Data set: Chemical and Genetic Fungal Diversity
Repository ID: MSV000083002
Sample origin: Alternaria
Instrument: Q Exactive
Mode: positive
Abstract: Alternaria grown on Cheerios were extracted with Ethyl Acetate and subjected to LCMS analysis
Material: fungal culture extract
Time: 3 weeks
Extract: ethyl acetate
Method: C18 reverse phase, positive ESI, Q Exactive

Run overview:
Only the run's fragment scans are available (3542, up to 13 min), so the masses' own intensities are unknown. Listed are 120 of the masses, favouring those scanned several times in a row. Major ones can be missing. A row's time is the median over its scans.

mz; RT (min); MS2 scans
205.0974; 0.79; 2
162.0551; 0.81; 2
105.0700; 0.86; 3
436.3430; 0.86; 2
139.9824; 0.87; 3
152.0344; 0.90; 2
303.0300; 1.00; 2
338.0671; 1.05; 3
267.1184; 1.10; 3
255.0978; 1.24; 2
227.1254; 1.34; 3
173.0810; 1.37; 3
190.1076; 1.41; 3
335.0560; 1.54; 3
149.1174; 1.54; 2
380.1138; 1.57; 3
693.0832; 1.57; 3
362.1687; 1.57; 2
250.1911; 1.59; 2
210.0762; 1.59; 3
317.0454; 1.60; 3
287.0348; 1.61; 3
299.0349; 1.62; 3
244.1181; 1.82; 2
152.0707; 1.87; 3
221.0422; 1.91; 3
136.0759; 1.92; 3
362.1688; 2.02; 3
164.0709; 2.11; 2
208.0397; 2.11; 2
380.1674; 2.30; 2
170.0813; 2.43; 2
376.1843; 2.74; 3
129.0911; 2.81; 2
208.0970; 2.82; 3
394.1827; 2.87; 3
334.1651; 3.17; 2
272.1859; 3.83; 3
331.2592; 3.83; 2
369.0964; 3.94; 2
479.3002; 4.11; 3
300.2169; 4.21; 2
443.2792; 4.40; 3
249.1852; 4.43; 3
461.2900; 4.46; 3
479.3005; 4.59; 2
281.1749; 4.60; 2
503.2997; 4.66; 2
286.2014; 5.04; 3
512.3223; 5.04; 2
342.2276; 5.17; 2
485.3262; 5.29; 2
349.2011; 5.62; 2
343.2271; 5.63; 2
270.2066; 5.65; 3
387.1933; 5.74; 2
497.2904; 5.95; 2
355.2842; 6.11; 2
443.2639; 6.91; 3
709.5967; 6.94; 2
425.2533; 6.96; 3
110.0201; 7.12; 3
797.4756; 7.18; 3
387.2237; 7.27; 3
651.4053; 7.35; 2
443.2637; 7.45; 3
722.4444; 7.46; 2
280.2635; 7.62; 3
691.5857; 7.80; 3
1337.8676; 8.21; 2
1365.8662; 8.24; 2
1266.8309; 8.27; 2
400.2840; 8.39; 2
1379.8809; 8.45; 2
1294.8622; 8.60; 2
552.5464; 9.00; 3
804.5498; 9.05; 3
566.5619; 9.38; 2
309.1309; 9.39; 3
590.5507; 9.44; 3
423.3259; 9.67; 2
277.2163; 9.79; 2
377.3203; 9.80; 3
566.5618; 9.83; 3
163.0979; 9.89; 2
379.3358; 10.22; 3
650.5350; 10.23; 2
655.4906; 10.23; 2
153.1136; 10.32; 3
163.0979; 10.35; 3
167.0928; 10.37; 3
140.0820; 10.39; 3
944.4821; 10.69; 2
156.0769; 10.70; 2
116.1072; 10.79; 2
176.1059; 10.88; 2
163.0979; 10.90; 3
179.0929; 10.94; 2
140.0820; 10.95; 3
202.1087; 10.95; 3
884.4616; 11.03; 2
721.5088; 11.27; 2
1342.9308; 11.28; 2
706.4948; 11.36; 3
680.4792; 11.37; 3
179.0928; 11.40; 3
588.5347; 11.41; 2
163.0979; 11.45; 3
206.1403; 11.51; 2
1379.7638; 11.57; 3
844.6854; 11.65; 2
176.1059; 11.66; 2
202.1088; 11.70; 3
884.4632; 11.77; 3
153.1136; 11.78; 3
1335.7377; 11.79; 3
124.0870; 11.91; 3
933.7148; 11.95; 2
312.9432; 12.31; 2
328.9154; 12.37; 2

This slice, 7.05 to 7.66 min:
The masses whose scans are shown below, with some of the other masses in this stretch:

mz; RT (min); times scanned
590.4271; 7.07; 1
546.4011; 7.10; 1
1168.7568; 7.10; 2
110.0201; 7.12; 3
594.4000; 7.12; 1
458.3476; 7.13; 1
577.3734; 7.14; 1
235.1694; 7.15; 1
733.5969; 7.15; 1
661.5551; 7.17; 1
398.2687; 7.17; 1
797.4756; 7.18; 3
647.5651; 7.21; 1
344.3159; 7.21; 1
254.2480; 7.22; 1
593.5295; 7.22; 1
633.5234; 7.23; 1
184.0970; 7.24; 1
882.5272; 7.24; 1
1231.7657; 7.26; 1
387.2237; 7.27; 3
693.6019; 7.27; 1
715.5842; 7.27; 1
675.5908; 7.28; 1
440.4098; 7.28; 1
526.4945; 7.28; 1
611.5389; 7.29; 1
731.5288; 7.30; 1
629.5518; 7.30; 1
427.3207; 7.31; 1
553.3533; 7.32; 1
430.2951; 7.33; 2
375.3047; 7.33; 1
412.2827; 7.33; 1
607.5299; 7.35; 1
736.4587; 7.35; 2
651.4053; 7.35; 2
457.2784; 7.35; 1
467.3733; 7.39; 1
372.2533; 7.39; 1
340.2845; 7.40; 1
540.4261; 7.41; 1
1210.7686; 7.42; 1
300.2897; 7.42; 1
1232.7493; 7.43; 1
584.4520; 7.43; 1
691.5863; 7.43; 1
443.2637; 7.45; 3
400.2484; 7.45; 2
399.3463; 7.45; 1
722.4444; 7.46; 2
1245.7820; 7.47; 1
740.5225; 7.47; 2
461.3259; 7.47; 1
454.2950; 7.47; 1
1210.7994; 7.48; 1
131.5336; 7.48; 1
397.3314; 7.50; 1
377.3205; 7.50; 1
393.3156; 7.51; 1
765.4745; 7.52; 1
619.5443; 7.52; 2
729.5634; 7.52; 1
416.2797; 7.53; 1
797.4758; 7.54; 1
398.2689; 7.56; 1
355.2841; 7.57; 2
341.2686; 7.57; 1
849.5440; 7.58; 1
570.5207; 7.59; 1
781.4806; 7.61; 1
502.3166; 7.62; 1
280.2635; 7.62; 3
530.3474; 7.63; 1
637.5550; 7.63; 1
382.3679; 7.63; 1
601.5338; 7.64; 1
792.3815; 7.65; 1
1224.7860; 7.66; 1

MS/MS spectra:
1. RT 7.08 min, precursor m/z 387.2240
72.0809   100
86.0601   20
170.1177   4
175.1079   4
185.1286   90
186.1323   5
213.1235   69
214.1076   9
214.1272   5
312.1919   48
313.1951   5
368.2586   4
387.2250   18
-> Likely formula C17H30N4O6 ([M+H]+, ion C17H31N4O6+). Class: Polypeptides.
Annotated peaks:
  72.0809 = C4H10N+
  86.0601 = C4H8NO+
  170.1177 = C9H16NO2+
  175.1079 = C7H15N2O3+
  185.1286 = C9H17N2O2+
  213.1235 = C10H17N2O3+ (C7H14N2O3 lost)
  214.1076 = C10H16NO4+ (C7H15N3O2 lost)
  312.1919 = C15H26N3O4+ (C2H5NO2 lost)
  387.2250 = C17H31N4O6+ precursor
Structure candidates for C17H30N4O6 [M+H]+, most likely first:
  CC(C)C(NC(=O)C1CC(O)CN1)C(=O)NC(C(=O)NCC(=O)O)C(C)C (in silico): 20%
  other: 80%

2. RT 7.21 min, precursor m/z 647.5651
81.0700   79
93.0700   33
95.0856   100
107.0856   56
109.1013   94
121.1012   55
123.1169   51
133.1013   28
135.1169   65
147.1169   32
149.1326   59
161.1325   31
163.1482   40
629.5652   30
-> By mass alone: 163.1482 C12H19+, 161.1325 C12H17+, 149.1326 C11H17+, 147.1169 C11H15+, 135.1169 C10H15+, 133.1013 C10H13+, 109.1013 C8H13+, 107.0856 C8H11+, 95.0856 C7H11+, 93.0700 C7H9+, 81.0700 C6H9+. Candidate ion formulas, none certain: C38H79O5S+, score 0.12.

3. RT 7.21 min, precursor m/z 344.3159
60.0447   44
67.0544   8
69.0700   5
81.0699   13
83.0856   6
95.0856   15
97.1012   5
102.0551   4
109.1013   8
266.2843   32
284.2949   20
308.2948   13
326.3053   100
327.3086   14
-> Lipid Cer 20:0;O2 (C20H41NO3, [M+H]+); chains and positions are not fixed.
Annotated peaks:
  60.0447 = C2H6NO+
  67.0544 = C5H7+
  69.0700 = C5H9+
  81.0699 = C6H9+
  83.0856 = C6H11+
  95.0856 = C7H11+
  97.1012 = C7H13+
  102.0551 = C4H8NO2+
  109.1013 = C8H13+
  266.2843 = C18H36N+ (C2H6O3 lost)
  284.2949 = C18H38NO+ (C2H4O2 lost)
  308.2948 = C20H38NO+ (2 H2O lost)
  326.3053 = C20H40NO2+ (H2O lost)

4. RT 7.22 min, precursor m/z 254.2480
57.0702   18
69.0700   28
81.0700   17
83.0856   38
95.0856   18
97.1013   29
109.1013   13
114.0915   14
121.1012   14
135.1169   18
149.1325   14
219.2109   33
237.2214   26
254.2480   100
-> Likely formula C16H31NO ([M+H]+, ion C16H32NO+). Class: Fatty Acyls.
Annotated peaks:
  57.0702 = C4H9+ (C12H23NO lost)
  69.0700 = C5H9+ (C11H23NO lost)
  81.0700 = C6H9+ (C10H23NO lost)
  83.0856 = C6H11+ (C10H21NO lost)
  95.0856 = C7H11+ (C9H21NO lost)
  97.1013 = C7H13+ (C9H19NO lost)
  109.1013 = C8H13+ (C8H19NO lost)
  114.0915 = C6H12NO+ (C10H20 lost)
  135.1169 = C10H15+
  219.2109 = C16H27+ (H2O + NH3 lost)
  237.2214 = C16H29O+ (NH3 lost)
  254.2480 = C16H32NO+ precursor

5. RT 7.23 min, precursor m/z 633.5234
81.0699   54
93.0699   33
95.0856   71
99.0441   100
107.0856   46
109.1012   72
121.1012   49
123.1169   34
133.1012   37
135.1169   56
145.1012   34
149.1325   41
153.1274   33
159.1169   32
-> Best formula C43H68O3 as [M+H]+; not identified further.
Annotated peaks:
  81.0699 = C6H9+
  93.0699 = C7H9+
  95.0856 = C7H11+
  99.0441 = C5H7O2+
  107.0856 = C8H11+
  109.1012 = C8H13+
  133.1012 = C10H13+
  135.1169 = C10H15+
  145.1012 = C11H13+
  149.1325 = C11H17+
  153.1274 = C10H17O+
  159.1169 = C12H15+

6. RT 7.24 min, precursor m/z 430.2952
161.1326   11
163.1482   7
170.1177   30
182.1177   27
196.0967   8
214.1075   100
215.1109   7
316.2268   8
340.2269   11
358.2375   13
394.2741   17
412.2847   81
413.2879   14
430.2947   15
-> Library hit: CCC(C)c1c(O)c(C(=O)C2C3C(C)CC(C)CC3C=CC2C2(C)OC2C)c(O)n1C; C26H39NO4; [M+H]+.
Annotated peaks:
  161.1326 = C12H17+
  163.1482 = C12H19+
  170.1177 = C9H16NO2+
  182.1177 = C10H16NO2+
  196.0967 = C10H14NO3+
  214.1075 = C10H16NO4+
  316.2268 = C20H30NO2+ (C6H10O2 lost)
  340.2269 = C22H30NO2+ (C4H10O2 lost)
  358.2375 = C22H32NO3+ (C4H8O lost)
  394.2741 = C26H36NO2+ (2 H2O lost)
  412.2847 = C26H38NO3+ (H2O lost)
  430.2947 = C26H40NO4+ precursor

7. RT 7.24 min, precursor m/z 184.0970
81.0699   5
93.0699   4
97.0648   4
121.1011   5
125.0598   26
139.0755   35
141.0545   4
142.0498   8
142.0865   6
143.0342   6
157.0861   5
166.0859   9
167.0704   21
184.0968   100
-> Ion formula C9H14NO3+; adduct and structure open.
Annotated peaks:
  81.0699 = C6H9+ (C3H5NO3 lost)
  93.0699 = C7H9+ (C2H5NO3 lost)
  97.0648 = C6H9O+ (C3H5NO2 lost)
  125.0598 = C7H9O2+ (C2H5NO lost)
  139.0755 = C8H11O2+ (CH3NO lost)
  141.0545 = C7H9O3+ (C2H5N lost)
  142.0498 = C6H8NO3+ (C3H6 lost)
  142.0865 = C7H12NO2+ (C2H2O lost)
  157.0861 = C8H13O3+ (HCN lost)
  166.0859 = C9H12NO2+ (H2O lost)
  167.0704 = C9H11O3+ (NH3 lost)
  184.0968 = C9H14NO3+ precursor

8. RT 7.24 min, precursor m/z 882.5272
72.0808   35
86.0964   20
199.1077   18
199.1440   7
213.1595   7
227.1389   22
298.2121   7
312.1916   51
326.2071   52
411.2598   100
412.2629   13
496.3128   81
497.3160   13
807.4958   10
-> Precursor loses C2H5NO2 to 807.4958. By mass alone: 86.0964 C5H12N+, 72.0808 C4H10N+.

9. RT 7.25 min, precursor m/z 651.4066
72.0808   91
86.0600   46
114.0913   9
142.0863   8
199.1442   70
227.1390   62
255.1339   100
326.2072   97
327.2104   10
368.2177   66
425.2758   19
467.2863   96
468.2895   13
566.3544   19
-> Ion formula probably C32H55N6O8+.
Annotated peaks:
  72.0808 = C4H10N+
  86.0600 = C4H8NO+
  114.0913 = C6H12NO+
  142.0863 = C7H12NO2+
  199.1442 = C10H19N2O2+
  227.1390 = C11H19N2O3+
  255.1339 = C12H19N2O4+
  326.2072 = C16H28N3O4+
  368.2177 = C18H30N3O5+
  425.2758 = C21H37N4O5+
  467.2863 = C23H39N4O6+ (C9H16N2O2 lost)
  566.3544 = C28H48N5O7+ (C4H7NO lost)

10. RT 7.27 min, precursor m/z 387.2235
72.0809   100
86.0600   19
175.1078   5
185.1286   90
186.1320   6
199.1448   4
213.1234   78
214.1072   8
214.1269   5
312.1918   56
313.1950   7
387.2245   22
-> Likely formula C17H30N4O6 ([M+H]+, ion C17H31N4O6+). Class: Polypeptides.
Annotated peaks:
  72.0809 = C4H10N+
  86.0600 = C4H8NO+
  175.1078 = C7H15N2O3+
  185.1286 = C9H17N2O2+
  199.1448 = C10H19N2O2+ (C7H12N2O4 lost)
  213.1234 = C10H17N2O3+ (C7H14N2O3 lost)
  214.1072 = C10H16NO4+ (C7H15N3O2 lost)
  312.1918 = C15H26N3O4+ (C2H5NO2 lost)
  387.2245 = C17H31N4O6+ precursor
Structure candidates for C17H30N4O6 [M+H]+, most likely first:
  CC(C)C(NC(=O)C1CC(O)CN1)C(=O)NC(C(=O)NCC(=O)O)C(C)C (in silico): 20%
  other: 80%

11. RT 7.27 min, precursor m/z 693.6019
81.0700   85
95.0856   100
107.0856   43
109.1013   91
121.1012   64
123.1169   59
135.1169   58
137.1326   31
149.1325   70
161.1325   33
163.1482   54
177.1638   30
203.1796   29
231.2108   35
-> Candidate ion formulas, none certain: C43H81O6+, score 0.82. If right, neutral C43H80O6, [M+H]+. Under C43H81O6+: fragment formulas: 231.2108 C17H27+, 203.1796 C15H23+, 177.1638 C13H21+, 163.1482 C12H19+, 161.1325 C12H17+, 149.1325 C11H17+, 137.1326 C10H17+, 135.1169 C10H15+, 109.1013 C8H13+, 107.0856 C8H11+, 95.0856 C7H11+, 81.0700 C6H9+.

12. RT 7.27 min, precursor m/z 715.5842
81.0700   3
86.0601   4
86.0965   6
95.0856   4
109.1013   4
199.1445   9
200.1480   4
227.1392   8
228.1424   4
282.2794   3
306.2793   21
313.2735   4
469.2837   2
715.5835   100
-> Candidate ion formulas, none certain: C40H79N2O8+, score 0.82. If right, neutral C40H78N2O8, [M+H]+. Under C40H79N2O8+: peaks explained: 313.2735 C19H37O3+, 306.2793 C20H36NO+, 282.2794 C18H36NO+, 227.1392 C11H19N2O3+, 199.1445 C10H19N2O2+, 109.1013 C8H13+, 95.0856 C7H11+, 86.0965 C5H12N+, 86.0601 C4H8NO+, 81.0700 C6H9+.

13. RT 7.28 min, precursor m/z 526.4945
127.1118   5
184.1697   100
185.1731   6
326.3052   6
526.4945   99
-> Likely formula C31H63N3O3 ([M+H]+, ion C31H64N3O3+).
Annotated peaks:
  127.1118 = C8H15O+
  184.1697 = C11H22NO+
  326.3052 = C20H40NO2+
  526.4945 = C31H64N3O3+ precursor
Structure candidates for C31H63N3O3 [M+H]+, most likely first:
  CCCCCCCC(=O)NCCCNCCCCNC(=O)CCCCCCCCCCCCCCCO (in silico): 6%
  CCCCCCCCCCCCCC(O)CC(=O)NCCCCNCCCNC(=O)CCCCCCC (in silico): 4%
  other: 90%

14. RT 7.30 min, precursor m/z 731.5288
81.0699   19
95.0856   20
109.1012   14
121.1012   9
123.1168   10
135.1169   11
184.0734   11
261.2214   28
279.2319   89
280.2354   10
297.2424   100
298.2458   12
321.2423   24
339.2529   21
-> By mass alone: 135.1169 C10H15+, 109.1012 C8H13+, 95.0856 C7H11+, 81.0699 C6H9+. Candidate ion formulas, none certain: C40H75O11+, score 0.31.

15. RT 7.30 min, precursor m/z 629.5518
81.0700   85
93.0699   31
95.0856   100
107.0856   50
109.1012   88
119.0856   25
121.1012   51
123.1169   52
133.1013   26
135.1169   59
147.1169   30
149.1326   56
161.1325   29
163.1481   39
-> Candidate ion formulas, none certain: C41H73O4+, score 0.65. If right, neutral C41H72O4, [M+H]+. Under C41H73O4+: fragments: 163.1481 C12H19+, 161.1325 C12H17+, 149.1326 C11H17+, 147.1169 C11H15+, 135.1169 C10H15+, 133.1013 C10H13+, 119.0856 C9H11+, 109.1012 C8H13+, 107.0856 C8H11+, 95.0856 C7H11+, 93.0699 C7H9+, 81.0700 C6H9+.

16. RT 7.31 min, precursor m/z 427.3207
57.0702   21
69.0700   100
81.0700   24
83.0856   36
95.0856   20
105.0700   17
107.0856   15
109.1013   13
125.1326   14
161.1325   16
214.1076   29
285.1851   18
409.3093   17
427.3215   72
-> Ion formula C28H43O3+; adduct and structure open. Class: Steroids and steroid derivatives.
Annotated peaks:
  57.0702 = C4H9+
  69.0700 = C5H9+
  81.0700 = C6H9+
  83.0856 = C6H11+
  95.0856 = C7H11+
  105.0700 = C8H9+
  107.0856 = C8H11+
  109.1013 = C8H13+
  125.1326 = C9H17+
  161.1325 = C12H17+
  285.1851 = C19H25O2+ (C9H18O lost)
  409.3093 = C28H41O2+ (H2O lost)
  427.3215 = C28H43O3+ precursor

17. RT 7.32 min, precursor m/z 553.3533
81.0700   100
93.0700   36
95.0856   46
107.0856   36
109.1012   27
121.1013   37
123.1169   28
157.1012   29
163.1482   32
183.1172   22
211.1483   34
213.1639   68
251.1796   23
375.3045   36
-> By mass alone: 163.1482 C12H19+, 157.1012 C12H13+, 109.1012 C8H13+, 107.0856 C8H11+, 95.0856 C7H11+, 93.0700 C7H9+, 81.0700 C6H9+.

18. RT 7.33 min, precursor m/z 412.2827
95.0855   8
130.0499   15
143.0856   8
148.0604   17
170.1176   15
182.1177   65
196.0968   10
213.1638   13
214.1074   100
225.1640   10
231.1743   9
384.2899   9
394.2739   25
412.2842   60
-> Ion formula C26H38NO3+; adduct and structure open. Class: Prenol lipids.
Annotated peaks:
  95.0855 = C7H11+
  130.0499 = C5H8NO3+
  143.0856 = C11H11+
  170.1176 = C9H16NO2+
  182.1177 = C10H16NO2+
  196.0968 = C10H14NO3+
  213.1638 = C16H21+ (C10H17NO3 lost)
  225.1640 = C17H21+ (C9H17NO3 lost)
  231.1743 = C16H23O+ (C10H15NO2 lost)
  384.2899 = C25H38NO2+ (CO lost)
  394.2739 = C26H36NO2+ (H2O lost)
  412.2842 = C26H38NO3+ precursor

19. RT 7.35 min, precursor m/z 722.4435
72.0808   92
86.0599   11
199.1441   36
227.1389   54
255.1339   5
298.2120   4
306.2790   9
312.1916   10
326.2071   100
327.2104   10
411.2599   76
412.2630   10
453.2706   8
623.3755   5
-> Ion formula probably C35H60N7O9+.
Annotated peaks:
  72.0808 = C4H10N+
  86.0599 = C4H8NO+
  199.1441 = C10H19N2O2+
  227.1389 = C11H19N2O3+
  255.1339 = C12H19N2O4+
  298.2120 = C15H28N3O3+
  306.2790 = C20H36NO+
  312.1916 = C15H26N3O4+
  326.2071 = C16H28N3O4+
  453.2706 = C22H37N4O6+
  623.3755 = C30H51N6O8+ (C5H9NO lost)

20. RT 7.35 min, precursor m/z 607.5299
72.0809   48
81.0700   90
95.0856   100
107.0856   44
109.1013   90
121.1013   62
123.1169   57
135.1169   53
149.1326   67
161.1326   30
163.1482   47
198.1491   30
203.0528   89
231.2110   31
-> By mass alone: 163.1482 C12H19+, 161.1326 C12H17+, 149.1326 C11H17+, 135.1169 C10H15+, 109.1013 C8H13+, 107.0856 C8H11+, 95.0856 C7H11+, 81.0700 C6H9+, 72.0809 C4H10N+.

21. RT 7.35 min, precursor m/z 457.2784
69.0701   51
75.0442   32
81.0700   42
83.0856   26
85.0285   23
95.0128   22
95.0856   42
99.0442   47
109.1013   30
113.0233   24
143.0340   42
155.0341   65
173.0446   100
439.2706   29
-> Ion formula probably C27H38NO5+. What was isolated is the M+1 isotope of that ion.

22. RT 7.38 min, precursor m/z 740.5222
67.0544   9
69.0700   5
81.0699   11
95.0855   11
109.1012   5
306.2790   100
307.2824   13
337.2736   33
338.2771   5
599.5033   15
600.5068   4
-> Likely formula C41H74NO8P ([M+H]+, ion C41H75NO8P+). Class: Glycerophospholipids.
Annotated peaks:
  67.0544 = C5H7+
  69.0700 = C5H9+
  81.0699 = C6H9+
  95.0855 = C7H11+
  109.1012 = C8H13+
  306.2790 = C20H36NO+
  337.2736 = C21H37O3+
  599.5033 = C39H67O4+ (C2H8NO4P lost)

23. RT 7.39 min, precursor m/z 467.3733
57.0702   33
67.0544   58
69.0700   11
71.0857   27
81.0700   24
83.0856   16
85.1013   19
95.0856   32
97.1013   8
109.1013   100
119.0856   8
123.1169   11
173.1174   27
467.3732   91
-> Ion formula probably C28H51O5+.
Annotated peaks:
  57.0702 = C4H9+
  67.0544 = C5H7+
  69.0700 = C5H9+
  71.0857 = C5H11+
  81.0700 = C6H9+
  83.0856 = C6H11+
  85.1013 = C6H13+
  95.0856 = C7H11+
  97.1013 = C7H13+
  109.1013 = C8H13+
  119.0856 = C9H11+
  173.1174 = C9H17O3+
  467.3732 = C28H51O5+ precursor

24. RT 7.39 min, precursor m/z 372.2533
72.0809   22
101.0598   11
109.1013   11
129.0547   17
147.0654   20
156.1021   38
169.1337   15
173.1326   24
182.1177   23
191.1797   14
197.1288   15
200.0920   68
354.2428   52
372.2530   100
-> Likely formula C23H33NO3 ([M+H]+, ion C23H34NO3+). This scan alone may not settle the call.
Annotated peaks:
  72.0809 = C4H10N+
  101.0598 = C5H9O2+
  109.1013 = C8H13+
  129.0547 = C6H9O3+
  156.1021 = C8H14NO2+
  173.1326 = C13H17+ (C10H17NO3 lost)
  182.1177 = C10H16NO2+ (C13H18O lost)
  191.1797 = C14H23+ (C9H11NO3 lost)
  354.2428 = C23H32NO2+ (H2O lost)
  372.2530 = C23H34NO3+ precursor

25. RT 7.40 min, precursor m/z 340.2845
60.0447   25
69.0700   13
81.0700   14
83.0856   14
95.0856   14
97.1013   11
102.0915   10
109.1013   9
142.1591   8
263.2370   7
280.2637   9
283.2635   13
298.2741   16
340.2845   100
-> Likely formula C20H37NO3 ([M+H]+, ion C20H38NO3+). Class: Fatty Acyls.
Annotated peaks:
  60.0447 = C2H6NO+
  69.0700 = C5H9+
  81.0700 = C6H9+
  83.0856 = C6H11+
  95.0856 = C7H11+
  97.1013 = C7H13+
  102.0915 = C5H12NO+
  109.1013 = C8H13+
  142.1591 = C9H20N+ (C11H18O3 lost)
  263.2370 = C18H31O+ (C2H7NO2 lost)
  280.2637 = C18H34NO+ (C2H4O2 lost)
  283.2635 = C18H35O2+ (C2H3NO lost)
  298.2741 = C18H36NO2+ (C2H2O lost)
  340.2845 = C20H38NO3+ precursor

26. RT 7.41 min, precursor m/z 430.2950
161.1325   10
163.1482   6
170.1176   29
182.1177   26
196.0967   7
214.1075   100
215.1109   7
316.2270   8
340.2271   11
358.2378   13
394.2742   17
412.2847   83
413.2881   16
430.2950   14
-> [M+H]+ of C26H39NO4; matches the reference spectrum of CCC(C)c1c(O)c(C(=O)C2C3C(C)CC(C)CC3C=CC2C2(C)OC2C)c(O)n1C.
Annotated peaks:
  161.1325 = C12H17+
  163.1482 = C12H19+
  170.1176 = C9H16NO2+
  182.1177 = C10H16NO2+
  196.0967 = C10H14NO3+
  214.1075 = C10H16NO4+
  316.2270 = C20H30NO2+ (C6H10O2 lost)
  340.2271 = C22H30NO2+ (C4H10O2 lost)
  358.2378 = C22H32NO3+ (C4H8O lost)
  394.2742 = C26H36NO2+ (2 H2O lost)
  412.2847 = C26H38NO3+ (H2O lost)
  430.2950 = C26H40NO4+ precursor

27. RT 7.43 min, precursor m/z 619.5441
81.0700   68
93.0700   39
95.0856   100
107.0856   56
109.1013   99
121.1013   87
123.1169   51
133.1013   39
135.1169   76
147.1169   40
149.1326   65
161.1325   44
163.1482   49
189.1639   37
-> Formula only (level 4): ion C43H71O2+; adduct uncertain.
Annotated peaks:
  81.0700 = C6H9+
  93.0700 = C7H9+
  95.0856 = C7H11+
  107.0856 = C8H11+
  109.1013 = C8H13+
  133.1013 = C10H13+
  135.1169 = C10H15+
  147.1169 = C11H15+
  149.1326 = C11H17+
  161.1325 = C12H17+
  163.1482 = C12H19+
  189.1639 = C14H21+

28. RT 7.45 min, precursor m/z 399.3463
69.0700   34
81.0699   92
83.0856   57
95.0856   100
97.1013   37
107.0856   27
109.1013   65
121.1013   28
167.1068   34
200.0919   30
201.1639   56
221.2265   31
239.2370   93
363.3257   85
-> Likely formula C24H46O4 ([M+H]+, ion C24H47O4+).
Annotated peaks:
  69.0700 = C5H9+
  81.0699 = C6H9+
  83.0856 = C6H11+
  95.0856 = C7H11+
  97.1013 = C7H13+
  107.0856 = C8H11+
  109.1013 = C8H13+
  167.1068 = C10H15O2+
  201.1639 = C15H21+
  221.2265 = C16H29+ (C8H18O4 lost)
  239.2370 = C16H31O+ (C8H16O3 lost)
  363.3257 = C24H43O2+ (2 H2O lost)

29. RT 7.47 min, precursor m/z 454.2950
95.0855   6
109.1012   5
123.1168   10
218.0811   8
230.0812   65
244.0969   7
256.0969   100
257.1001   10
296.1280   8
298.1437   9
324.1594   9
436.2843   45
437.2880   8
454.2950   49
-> Ion formula C28H40NO4+; adduct and structure open. Class: Prenol lipids.
Annotated peaks:
  95.0855 = C7H11+
  109.1012 = C8H13+
  218.0811 = C12H12NO3+
  230.0812 = C13H12NO3+
  244.0969 = C14H14NO3+
  256.0969 = C15H14NO3+ (C13H26O lost)
  296.1280 = C18H18NO3+ (C10H22O lost)
  298.1437 = C18H20NO3+ (C10H20O lost)
  324.1594 = C20H22NO3+ (C8H18O lost)
  436.2843 = C28H38NO3+ (H2O lost)
  454.2950 = C28H40NO4+ precursor

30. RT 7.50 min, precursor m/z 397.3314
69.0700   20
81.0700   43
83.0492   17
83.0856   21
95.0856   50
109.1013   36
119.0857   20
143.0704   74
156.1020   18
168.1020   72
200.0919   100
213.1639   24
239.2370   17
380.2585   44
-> Ion formula probably C24H45O4+. This scan alone may not settle the call.
Annotated peaks:
  69.0700 = C5H9+
  81.0700 = C6H9+
  83.0492 = C5H7O+
  83.0856 = C6H11+
  95.0856 = C7H11+
  109.1013 = C8H13+
  119.0857 = C9H11+
  143.0704 = C7H11O3+
  213.1639 = C16H21+
  239.2370 = C16H31O+ (C8H14O3 lost)

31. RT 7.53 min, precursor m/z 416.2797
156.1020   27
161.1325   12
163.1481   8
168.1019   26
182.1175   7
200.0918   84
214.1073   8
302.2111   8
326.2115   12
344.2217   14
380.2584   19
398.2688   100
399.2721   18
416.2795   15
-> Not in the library, but it fragments like a known compound (CCC(C)c1c(O)c(C(=O)C2C3C(C)CC(C)CC3C=CC2C2(C)OC2C)c(O)n1C) offset by -14.0157 = -CH2. That gives C25H37NO4 ([M+H]+). Likely change: one CH2 fewer (demethylated form or lower homolog). Treat the relationship as a lead only.
Annotated peaks:
  156.1020 = C8H14NO2+
  161.1325 = C12H17+
  163.1481 = C12H19+
  168.1019 = C9H14NO2+
  182.1175 = C10H16NO2+
  200.0918 = C9H14NO4+
  214.1073 = C10H16NO4+
  302.2111 = C19H28NO2+ (C6H10O2 lost)
  326.2115 = C21H28NO2+ (C4H10O2 lost)
  344.2217 = C21H30NO3+ (C4H8O lost)
  380.2584 = C25H34NO2+ (2 H2O lost)
  398.2688 = C25H36NO3+ (H2O lost)
  416.2795 = C25H38NO4+ precursor

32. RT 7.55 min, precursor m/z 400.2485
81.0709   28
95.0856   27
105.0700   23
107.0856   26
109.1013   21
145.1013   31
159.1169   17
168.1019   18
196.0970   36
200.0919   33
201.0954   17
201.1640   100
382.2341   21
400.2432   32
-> Likely formula C24H33NO4 ([M+H]+, ion C24H34NO4+).
Annotated peaks:
  95.0856 = C7H11+
  105.0700 = C8H9+
  107.0856 = C8H11+
  109.1013 = C8H13+
  145.1013 = C11H13+
  159.1169 = C12H15+
  168.1019 = C9H14NO2+
  196.0970 = C10H14NO3+
  200.0919 = C9H14NO4+
  201.1640 = C15H21+ (C9H13NO4 lost)
Structure candidates for C24H33NO4 [M+H]+, most likely first:
  CC=CC=CC1C=CC2CC(C)CCC2C1(C)C(=O)C1C(=O)NC(C(C)O)C1=O: 17%
  CC=CC=CC1C=CC2CC(C)CCC2C1(C)C(=O)C1=C(O)C(CO)N(C)C1=O (in silico): 7%
  other: 76%

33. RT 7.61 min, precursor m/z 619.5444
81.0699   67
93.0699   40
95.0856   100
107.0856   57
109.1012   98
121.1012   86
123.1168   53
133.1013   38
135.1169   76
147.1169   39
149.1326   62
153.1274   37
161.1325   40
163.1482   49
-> Precursor ion composition C43H71O2+; no structure assigned.
Annotated peaks:
  81.0699 = C6H9+
  93.0699 = C7H9+
  95.0856 = C7H11+
  107.0856 = C8H11+
  109.1012 = C8H13+
  133.1013 = C10H13+
  135.1169 = C10H15+
  147.1169 = C11H15+
  149.1326 = C11H17+
  153.1274 = C10H17O+
  161.1325 = C12H17+
  163.1482 = C12H19+

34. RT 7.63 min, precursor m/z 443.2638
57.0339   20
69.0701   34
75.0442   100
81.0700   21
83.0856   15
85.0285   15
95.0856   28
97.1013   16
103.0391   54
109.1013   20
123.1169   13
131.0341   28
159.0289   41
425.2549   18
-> Ion formula probably C23H39O8+.
Annotated peaks:
  57.0339 = C3H5O+
  69.0701 = C5H9+
  75.0442 = C3H7O2+
  81.0700 = C6H9+
  83.0856 = C6H11+
  85.0285 = C4H5O2+
  95.0856 = C7H11+
  97.1013 = C7H13+
  103.0391 = C4H7O3+
  109.1013 = C8H13+
  131.0341 = C5H7O4+
  159.0289 = C6H7O5+
  425.2549 = C23H37O7+ (H2O lost)

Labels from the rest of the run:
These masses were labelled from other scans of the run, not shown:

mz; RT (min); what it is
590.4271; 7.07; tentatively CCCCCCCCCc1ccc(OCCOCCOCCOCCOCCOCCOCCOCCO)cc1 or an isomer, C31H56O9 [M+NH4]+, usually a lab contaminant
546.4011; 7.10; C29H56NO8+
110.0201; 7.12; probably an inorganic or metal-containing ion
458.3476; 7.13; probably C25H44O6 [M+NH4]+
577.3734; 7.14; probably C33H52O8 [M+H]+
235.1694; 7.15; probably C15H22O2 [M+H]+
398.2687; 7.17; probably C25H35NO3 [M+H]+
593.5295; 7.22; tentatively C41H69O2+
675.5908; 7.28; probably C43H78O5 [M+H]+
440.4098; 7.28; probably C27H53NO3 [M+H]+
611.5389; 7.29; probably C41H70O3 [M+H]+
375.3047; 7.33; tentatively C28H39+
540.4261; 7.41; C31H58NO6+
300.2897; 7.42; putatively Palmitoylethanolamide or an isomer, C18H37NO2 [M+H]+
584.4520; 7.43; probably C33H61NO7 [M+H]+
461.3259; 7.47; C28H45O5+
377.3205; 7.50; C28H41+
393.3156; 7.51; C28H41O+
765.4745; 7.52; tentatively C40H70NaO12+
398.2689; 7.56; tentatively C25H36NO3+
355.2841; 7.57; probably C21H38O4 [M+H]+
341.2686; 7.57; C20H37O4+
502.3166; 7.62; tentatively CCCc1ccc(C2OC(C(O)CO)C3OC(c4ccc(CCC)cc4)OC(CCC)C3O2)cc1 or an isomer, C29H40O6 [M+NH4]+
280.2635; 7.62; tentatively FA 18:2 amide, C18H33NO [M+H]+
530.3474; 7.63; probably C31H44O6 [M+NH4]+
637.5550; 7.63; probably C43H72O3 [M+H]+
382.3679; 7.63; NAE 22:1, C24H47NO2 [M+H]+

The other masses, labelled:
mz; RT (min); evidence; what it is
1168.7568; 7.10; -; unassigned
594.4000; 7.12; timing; probably [M+NH4]+ of the molecule that gives 577.3734 (C33H52O8)
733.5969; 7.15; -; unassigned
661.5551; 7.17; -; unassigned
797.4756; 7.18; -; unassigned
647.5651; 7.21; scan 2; unassigned
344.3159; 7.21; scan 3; Cer 20:0;O2, C20H41NO3 [M+H]+
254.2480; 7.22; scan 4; probably C16H31NO [M+H]+
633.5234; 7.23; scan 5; probably C43H68O3 [M+H]+
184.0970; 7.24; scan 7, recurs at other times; C9H14NO3+ (perhaps background, or a peak's tail)
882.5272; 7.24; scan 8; unassigned
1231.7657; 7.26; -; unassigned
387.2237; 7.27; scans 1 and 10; probably C17H30N4O6 [M+H]+
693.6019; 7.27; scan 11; unassigned
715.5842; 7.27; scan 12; unassigned
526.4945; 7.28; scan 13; probably C31H63N3O3 [M+H]+
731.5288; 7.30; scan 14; unassigned
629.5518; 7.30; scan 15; unassigned
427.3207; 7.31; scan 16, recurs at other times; C28H43O3+ (perhaps background, or a peak's tail)
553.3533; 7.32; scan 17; unassigned
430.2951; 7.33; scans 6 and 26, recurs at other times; putatively CCC(C)c1c(O)c(C(=O)C2C3C(C)CC(C)CC3C=CC2C2(C)OC2C)c(O)n1C, C26H39NO4 [M+H]+ (perhaps background, or a peak's tail)
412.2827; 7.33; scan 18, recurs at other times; C26H38NO3+ (perhaps background, or a peak's tail)
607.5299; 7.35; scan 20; unassigned
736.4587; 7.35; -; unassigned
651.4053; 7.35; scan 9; tentatively C32H55N6O8+
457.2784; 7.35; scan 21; perhaps an isotope peak of C27H38NO5+
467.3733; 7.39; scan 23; tentatively C28H51O5+
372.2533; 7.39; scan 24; probably C23H33NO3 [M+H]+
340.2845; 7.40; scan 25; probably C20H37NO3 [M+H]+
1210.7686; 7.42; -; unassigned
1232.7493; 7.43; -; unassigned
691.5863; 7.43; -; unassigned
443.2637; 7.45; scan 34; tentatively C23H39O8+
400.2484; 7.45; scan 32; probably C24H33NO4 [M+H]+
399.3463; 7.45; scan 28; probably C24H46O4 [M+H]+
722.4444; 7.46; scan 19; tentatively C35H60N7O9+
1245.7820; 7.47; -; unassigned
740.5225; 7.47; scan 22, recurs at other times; probably C41H74NO8P [M+H]+ (perhaps background, or a peak's tail)
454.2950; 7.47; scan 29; C28H40NO4+
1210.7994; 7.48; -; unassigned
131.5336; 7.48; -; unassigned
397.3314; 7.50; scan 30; tentatively C24H45O4+
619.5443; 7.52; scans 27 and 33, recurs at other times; C43H71O2+ (perhaps background, or a peak's tail)
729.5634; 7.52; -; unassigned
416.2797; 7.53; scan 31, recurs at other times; probably C25H37NO4 [M+H]+ (perhaps background, or a peak's tail)
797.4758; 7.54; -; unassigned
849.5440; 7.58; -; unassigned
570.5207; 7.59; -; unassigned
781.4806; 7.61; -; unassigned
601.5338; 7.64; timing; probably [M+H-2H2O]+ of the molecule that gives 637.5550 (C43H72O3)
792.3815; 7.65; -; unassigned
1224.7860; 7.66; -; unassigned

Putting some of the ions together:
- At 7.14 min, 2 masses probably come from one molecule, C33H52O8: 577.3734 [M+H]+ and 594.4000 [M+NH4]+.
- At 7.63 min, 2 masses probably come from one molecule, C43H72O3: 637.5550 [M+H]+ and 601.5338 [M+H-2H2O]+.